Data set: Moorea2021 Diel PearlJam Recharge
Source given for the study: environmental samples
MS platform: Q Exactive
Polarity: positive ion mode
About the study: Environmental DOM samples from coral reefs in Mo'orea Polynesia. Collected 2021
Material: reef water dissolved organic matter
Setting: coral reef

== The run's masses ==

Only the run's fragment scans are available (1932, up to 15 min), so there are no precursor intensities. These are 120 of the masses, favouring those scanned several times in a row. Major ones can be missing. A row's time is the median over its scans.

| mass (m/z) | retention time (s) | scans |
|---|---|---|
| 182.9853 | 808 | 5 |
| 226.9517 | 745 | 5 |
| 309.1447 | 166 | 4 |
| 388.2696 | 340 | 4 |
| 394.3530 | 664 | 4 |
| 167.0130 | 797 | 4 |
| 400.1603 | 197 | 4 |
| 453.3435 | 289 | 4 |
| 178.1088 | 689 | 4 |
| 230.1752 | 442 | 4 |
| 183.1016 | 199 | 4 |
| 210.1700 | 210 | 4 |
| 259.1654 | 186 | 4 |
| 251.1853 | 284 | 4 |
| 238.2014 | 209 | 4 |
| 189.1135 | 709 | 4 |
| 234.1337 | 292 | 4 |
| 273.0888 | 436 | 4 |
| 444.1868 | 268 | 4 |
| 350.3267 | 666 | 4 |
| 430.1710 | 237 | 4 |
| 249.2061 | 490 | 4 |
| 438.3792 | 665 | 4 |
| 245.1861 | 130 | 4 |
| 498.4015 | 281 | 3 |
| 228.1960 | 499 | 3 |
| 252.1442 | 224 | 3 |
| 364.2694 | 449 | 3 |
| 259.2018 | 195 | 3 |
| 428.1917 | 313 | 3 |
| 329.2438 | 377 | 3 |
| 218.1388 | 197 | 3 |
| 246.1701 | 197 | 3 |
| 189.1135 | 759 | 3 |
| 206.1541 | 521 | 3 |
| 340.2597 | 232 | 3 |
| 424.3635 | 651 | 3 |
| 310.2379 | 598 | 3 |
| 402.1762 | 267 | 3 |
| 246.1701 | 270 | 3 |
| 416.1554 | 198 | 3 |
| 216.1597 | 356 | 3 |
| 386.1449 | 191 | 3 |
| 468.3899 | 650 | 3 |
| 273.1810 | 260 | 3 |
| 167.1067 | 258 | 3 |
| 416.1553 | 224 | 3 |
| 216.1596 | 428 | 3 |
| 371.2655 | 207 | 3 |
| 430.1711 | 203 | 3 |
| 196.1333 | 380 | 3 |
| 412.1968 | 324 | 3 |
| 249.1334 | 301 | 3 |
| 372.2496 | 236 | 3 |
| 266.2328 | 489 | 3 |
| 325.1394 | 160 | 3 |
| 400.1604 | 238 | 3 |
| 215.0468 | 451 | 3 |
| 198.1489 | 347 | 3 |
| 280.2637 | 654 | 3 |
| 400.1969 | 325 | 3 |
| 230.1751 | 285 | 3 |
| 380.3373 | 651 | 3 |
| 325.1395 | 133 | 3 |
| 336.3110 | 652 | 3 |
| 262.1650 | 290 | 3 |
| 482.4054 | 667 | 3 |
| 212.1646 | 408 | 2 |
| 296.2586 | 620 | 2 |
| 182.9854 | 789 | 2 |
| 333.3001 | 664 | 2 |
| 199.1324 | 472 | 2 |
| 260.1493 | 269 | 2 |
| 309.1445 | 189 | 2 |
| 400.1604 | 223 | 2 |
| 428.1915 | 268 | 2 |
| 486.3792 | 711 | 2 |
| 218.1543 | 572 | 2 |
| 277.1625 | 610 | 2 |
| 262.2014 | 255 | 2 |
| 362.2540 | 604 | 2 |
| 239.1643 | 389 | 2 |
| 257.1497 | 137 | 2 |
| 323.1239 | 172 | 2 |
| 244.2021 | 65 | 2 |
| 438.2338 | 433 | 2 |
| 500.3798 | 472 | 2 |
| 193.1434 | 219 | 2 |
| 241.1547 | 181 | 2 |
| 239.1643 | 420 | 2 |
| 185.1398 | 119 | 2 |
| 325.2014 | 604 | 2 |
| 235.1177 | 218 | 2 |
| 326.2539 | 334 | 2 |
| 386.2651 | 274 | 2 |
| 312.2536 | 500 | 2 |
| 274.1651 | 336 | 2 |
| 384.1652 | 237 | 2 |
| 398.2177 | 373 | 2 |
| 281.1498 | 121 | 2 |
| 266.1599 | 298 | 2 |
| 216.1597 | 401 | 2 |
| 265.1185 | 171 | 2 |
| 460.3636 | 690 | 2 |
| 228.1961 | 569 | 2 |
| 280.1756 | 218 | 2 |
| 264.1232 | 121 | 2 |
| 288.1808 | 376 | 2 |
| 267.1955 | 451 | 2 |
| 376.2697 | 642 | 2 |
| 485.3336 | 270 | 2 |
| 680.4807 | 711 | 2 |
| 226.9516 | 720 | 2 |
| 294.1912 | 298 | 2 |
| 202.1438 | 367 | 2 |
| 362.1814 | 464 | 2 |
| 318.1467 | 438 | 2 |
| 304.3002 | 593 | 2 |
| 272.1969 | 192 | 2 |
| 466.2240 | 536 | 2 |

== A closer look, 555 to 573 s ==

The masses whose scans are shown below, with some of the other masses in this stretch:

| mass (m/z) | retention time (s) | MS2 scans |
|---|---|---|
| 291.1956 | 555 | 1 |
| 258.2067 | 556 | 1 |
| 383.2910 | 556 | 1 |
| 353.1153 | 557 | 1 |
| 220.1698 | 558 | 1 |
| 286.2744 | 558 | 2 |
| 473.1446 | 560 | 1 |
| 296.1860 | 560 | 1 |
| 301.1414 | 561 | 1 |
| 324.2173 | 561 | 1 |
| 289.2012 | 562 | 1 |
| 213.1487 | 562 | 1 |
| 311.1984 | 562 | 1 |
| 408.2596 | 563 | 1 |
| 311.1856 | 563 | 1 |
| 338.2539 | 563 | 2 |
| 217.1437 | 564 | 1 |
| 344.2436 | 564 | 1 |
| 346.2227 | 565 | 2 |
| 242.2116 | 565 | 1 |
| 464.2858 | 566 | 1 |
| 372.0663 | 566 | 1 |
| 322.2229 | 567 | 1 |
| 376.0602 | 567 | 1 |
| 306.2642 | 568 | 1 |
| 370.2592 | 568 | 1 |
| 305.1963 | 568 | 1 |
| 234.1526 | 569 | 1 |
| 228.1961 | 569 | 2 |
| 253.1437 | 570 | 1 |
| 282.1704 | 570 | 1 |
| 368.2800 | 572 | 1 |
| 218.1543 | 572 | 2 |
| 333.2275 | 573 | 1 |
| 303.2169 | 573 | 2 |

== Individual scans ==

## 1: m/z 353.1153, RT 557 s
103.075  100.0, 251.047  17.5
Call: Tentative composition C17H22O6P+. This scan alone may not settle the call. Estimated probability 0.72.
Assigned peaks:
  251.047 C12H12O4P+
  103.075 C5H11O2+
Possible structures for C17H21O6P [M+H]+ (probability):
  COCCOCCOP(=O)(Oc1ccccc1)Oc1ccccc1 (in silico) 0.12
  not listed 0.88

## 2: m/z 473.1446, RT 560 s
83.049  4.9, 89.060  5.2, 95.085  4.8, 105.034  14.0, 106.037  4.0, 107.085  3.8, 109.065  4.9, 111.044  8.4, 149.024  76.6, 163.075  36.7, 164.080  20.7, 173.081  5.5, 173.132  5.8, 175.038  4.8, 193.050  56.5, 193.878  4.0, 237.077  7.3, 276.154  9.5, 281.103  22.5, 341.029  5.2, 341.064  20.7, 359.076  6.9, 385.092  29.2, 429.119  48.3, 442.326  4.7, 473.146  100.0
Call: Tentatively O=C1OCCOCCOC(=O)c2ccc(cc2)C(=O)OCCOCCOC(=O)c2ccc1cc2 or a related isomer (C24H24O10, [M+H]+). Estimated probability 0.51. Likely class: Carboxylic acids and derivatives.
Assigned peaks:
  473.146 precursor
  429.119 C22H21O9+
  385.092 C20H17O8+
  359.076 C18H15O8+
  341.029 C17H9O8+
  281.103 C14H17O6+
  237.077 C12H13O5+
  193.050 C10H9O4+
  173.132 C13H17+
  173.081 C8H13O4+
  163.075 C10H11O2+
  149.024 C8H5O3+
  111.044 C6H7O2+
  109.065 C7H9O+
  107.085 C8H11+
  105.034 C7H5O+
  95.085 C7H11+
  89.060 C4H9O2+
  83.049 C5H7O+
Possible structures for C24H24O10 [M+H]+ (probability):
  O=C1OCCOCCOC(=O)c2ccc(cc2)C(=O)OCCOCCOC(=O)c2ccc1cc2 0.26
  O=C1OCCOCCOC(=O)c2ccccc2C(=O)OCCOCCOC(=O)c2ccccc21 0.06
  not listed 0.68

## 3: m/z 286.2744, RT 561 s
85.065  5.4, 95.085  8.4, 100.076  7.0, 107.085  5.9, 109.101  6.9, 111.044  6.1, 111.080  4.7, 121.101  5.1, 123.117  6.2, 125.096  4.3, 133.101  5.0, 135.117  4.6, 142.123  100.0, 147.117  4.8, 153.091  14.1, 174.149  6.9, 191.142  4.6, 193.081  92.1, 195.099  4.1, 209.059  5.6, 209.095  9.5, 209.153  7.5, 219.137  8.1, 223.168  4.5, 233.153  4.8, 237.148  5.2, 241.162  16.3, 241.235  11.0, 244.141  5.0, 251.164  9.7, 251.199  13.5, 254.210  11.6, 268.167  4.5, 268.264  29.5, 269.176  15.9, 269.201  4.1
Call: Ion formula C17H36NO2+; adduct and structure open.

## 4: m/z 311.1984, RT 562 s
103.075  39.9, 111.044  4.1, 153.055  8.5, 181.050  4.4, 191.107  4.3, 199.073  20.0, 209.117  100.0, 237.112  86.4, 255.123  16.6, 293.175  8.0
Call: Tentative composition C14H32O5P+. The call may need more than this one scan. Some main peaks are unassigned, so the spectrum may be mixed.

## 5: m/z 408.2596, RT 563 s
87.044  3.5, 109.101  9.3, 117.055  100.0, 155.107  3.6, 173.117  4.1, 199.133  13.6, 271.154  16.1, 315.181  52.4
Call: Ion C19H38NO8+, likely [M+NH4]+ of C19H34O8; structure open. Estimated probability 0.85.
Assigned peaks:
  315.181 C16H27O6+
  199.133 C11H19O3+
  173.117 C9H17O3+
  117.055 C5H9O3+
  109.101 C8H13+

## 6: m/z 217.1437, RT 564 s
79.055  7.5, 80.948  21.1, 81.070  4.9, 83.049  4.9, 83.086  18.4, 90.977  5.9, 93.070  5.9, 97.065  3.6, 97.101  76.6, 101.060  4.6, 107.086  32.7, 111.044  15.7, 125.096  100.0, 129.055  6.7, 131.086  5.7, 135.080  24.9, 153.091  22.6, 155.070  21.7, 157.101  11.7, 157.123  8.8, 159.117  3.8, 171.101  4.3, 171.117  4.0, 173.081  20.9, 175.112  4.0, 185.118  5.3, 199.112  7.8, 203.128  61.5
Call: [M+H]+ of C11H20O4; best candidate, uncertain: Dimethyl azelate, COC(=O)CCCCCCCC(=O)OC. Estimated probability 0.69. Likely class: Fatty Acyls.
Assigned peaks:
  203.128 C10H19O4+
  185.118 C10H17O3+
  173.081 C8H13O4+
  171.101 C9H15O3+
  157.123 C9H17O2+
  155.070 C8H11O3+
  153.091 C9H13O2+
  135.080 C9H11O+
  131.086 C10H11+
  129.055 C6H9O3+
  125.096 C8H13O+
  111.044 C6H7O2+
  107.086 C8H11+
  101.060 C5H9O2+
  97.101 C7H13+
  93.070 C7H9+
  83.086 C6H11+
  83.049 C5H7O+
  81.070 C6H9+
  79.055 C6H7+
Possible structures for C11H20O4 [M+H]+ (probability):
  Dimethyl azelate, COC(=O)CCCCCCCC(=O)OC 0.69
  10-Methoxy-10-oxodecanoic acid, COC(=O)CCCCCCCCC(=O)O 0.04
  not listed 0.27

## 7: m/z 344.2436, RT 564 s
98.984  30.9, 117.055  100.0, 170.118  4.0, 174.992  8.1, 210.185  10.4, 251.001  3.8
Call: Tentative composition C18H34NO5+. Estimated probability 0.77.
Assigned peaks:
  210.185 C13H24NO+
  170.118 C9H16NO2+
  117.055 C5H9O3+

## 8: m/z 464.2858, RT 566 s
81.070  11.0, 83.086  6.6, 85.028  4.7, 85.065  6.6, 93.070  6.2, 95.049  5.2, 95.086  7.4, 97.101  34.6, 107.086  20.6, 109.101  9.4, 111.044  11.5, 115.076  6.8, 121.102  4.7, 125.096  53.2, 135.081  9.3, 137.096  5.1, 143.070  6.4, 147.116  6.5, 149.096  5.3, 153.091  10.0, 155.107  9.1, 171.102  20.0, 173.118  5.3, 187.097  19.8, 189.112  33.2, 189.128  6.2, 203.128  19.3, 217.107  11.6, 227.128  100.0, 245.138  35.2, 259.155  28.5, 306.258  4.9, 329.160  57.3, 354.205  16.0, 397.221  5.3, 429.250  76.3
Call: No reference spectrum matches. Ranked ion formulas (unconfirmed): C22H42NO9+ 0.79. Under C22H42NO9+: fragments: 429.250 C22H37O8+, 259.155 C13H23O5+, 245.138 C12H21O5+, 227.128 C12H19O4+, 217.107 C10H17O5+, 203.128 C10H19O4+, 189.128 C13H17O+, 189.112 C9H17O4+, 187.097 C9H15O4+, 173.118 C9H17O3+, 171.102 C9H15O3+, 155.107 C9H15O2+, 153.091 C9H13O2+, 149.096 C10H13O+, 147.116 C11H15+, 143.070 C7H11O3+, 137.096 C9H13O+, 135.081 C9H11O+, 125.096 C8H13O+, 121.102 C9H13+, 115.076 C6H11O2+, 111.044 C6H7O2+, 109.101 C8H13+, 107.086 C8H11+, 97.101 C7H13+, 95.086 C7H11+, 95.049 C6H7O+, 93.070 C7H9+, 85.065 C5H9O+, 85.028 C4H5O2+, 83.086 C6H11+, 81.070 C6H9+. Mass differences fit H2O + NH3 to 429.250.

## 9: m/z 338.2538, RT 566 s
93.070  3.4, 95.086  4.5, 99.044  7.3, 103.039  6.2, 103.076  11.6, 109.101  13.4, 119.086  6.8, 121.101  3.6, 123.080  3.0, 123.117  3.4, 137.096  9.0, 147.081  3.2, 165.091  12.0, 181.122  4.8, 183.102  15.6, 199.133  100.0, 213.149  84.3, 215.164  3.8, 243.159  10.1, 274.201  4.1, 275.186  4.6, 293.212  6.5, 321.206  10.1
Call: Ion C16H36NO6+, likely [M+NH4]+ of C16H32O6; structure open. Some main peaks are unassigned, so the spectrum may be mixed.

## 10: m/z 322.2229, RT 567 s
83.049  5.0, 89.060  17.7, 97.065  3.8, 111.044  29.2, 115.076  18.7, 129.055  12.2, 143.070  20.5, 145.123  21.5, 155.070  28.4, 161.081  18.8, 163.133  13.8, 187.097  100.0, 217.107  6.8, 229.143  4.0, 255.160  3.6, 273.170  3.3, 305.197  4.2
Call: Ion formula C15H32NO6+; adduct and structure open. Estimated probability 1.00.
Assigned peaks:
  229.143 C12H21O4+
  163.133 C8H19O3+
  161.081 C7H13O4+
  155.070 C8H11O3+
  145.123 C8H17O2+
  143.070 C7H11O3+
  129.055 C6H9O3+
  115.076 C6H11O2+
  111.044 C6H7O2+
  89.060 C4H9O2+
  83.049 C5H7O+

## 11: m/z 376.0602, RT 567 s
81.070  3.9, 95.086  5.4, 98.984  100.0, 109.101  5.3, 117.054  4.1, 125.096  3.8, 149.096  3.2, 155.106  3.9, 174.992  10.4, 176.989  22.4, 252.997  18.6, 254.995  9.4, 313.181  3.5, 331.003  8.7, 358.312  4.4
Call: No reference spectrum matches. No confident formula. By mass alone: 109.101 C8H13+, 95.086 C7H11+.

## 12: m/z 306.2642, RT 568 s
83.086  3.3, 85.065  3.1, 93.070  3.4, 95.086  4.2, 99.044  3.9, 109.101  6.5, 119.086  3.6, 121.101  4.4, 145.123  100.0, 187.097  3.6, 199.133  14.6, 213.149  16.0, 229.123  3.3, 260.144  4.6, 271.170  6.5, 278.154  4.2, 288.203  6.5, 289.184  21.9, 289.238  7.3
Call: Tentative composition C16H36NO4+. This scan alone may not settle the call. Estimated probability 0.73.
Assigned peaks:
  289.238 C16H33O4+
  145.123 C8H17O2+
  121.101 C9H13+
  109.101 C8H13+
  95.086 C7H11+

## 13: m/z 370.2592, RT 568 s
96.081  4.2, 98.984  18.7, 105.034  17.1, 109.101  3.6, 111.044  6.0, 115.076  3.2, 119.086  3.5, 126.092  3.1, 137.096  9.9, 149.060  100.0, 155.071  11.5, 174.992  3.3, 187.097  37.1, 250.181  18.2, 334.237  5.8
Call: Tentative composition C20H36NO5+. Estimated probability 0.88.
Assigned peaks:
  250.181 C15H24NO2+
  187.097 C9H15O4+
  155.071 C8H11O3+
  149.060 C9H9O2+
  137.096 C9H13O+
  111.044 C6H7O2+
  105.034 C7H5O+
  96.081 C6H10N+

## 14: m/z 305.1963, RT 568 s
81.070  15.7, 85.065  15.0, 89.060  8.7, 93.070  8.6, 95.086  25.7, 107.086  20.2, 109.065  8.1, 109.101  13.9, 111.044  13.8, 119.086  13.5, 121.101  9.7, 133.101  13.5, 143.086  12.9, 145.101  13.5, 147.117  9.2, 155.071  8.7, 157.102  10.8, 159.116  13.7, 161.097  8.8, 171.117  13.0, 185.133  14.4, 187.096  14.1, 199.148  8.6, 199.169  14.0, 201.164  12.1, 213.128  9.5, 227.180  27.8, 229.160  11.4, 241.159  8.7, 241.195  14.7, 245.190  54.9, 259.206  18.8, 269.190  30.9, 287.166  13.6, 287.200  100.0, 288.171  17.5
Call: Ion formula C15H29O6+; adduct and structure open. This scan alone may not settle the call.

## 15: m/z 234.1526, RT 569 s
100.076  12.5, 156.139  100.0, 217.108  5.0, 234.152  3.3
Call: Tentative composition C11H24NO2S+. Estimated probability 0.57.
Assigned peaks:
  234.152 precursor
  156.139 C9H18NO+
  100.076 C5H10NO+

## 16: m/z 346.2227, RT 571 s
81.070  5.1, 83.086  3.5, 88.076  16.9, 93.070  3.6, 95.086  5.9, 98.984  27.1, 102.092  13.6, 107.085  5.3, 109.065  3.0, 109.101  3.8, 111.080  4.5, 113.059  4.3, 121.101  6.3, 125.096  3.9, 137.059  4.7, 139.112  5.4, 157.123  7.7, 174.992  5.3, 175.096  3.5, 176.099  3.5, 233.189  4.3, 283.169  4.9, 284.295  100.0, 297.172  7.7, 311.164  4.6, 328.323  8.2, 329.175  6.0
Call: Ion formula C17H32NO6+; adduct and structure open. This scan alone may not settle the call.

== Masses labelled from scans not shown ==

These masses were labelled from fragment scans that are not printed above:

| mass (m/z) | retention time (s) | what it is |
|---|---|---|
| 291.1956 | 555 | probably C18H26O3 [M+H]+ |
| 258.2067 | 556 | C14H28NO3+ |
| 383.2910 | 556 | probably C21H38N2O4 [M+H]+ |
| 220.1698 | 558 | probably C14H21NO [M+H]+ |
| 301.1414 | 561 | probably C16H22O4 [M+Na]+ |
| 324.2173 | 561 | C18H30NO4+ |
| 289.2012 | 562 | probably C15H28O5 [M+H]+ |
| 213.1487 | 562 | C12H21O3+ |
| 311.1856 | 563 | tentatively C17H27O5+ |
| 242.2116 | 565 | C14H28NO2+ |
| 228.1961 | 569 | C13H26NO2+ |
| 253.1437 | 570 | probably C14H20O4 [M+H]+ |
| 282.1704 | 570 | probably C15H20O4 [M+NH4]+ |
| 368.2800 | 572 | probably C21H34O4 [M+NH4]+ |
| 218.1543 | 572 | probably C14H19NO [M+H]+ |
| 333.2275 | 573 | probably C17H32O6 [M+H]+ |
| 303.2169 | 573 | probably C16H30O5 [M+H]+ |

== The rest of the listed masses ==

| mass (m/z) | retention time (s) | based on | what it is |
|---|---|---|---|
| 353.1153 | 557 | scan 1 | tentatively C17H22O6P+ |
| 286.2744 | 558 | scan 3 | probably C17H36NO2+ |
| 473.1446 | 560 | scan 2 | tentatively O=C1OCCOCCOC(=O)c2ccc(cc2)C(=O)OCCOCCOC(=O)c2ccc1cc2 or an isomer, C24H24O10 [M+H]+, usually a lab contaminant |
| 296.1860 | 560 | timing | probably [M+NH4]+ of the molecule that gives 301.1414 (C16H22O4) |
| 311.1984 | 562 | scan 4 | tentatively C14H32O5P+ (the spectrum may be mixed) |
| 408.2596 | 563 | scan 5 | probably C19H34O8 [M+NH4]+ |
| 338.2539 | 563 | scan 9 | probably C16H32O6 [M+NH4]+ (the spectrum may be mixed) |
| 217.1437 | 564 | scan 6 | tentatively Dimethyl azelate, C11H20O4 [M+H]+ |
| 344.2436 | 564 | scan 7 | tentatively C18H34NO5+ |
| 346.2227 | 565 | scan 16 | probably C17H32NO6+ |
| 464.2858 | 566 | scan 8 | no label |
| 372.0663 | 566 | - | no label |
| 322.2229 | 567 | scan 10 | C15H32NO6+ |
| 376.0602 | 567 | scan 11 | no label |
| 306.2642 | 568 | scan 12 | tentatively C16H36NO4+ |
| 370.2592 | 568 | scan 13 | tentatively C20H36NO5+ |
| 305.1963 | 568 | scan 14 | probably C15H29O6+ |
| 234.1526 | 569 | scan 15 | tentatively C11H24NO2S+ |

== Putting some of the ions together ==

- At 561 s, 2 masses probably come from one molecule, C16H22O4: 301.1414 [M+Na]+ and 296.1860 [M+NH4]+.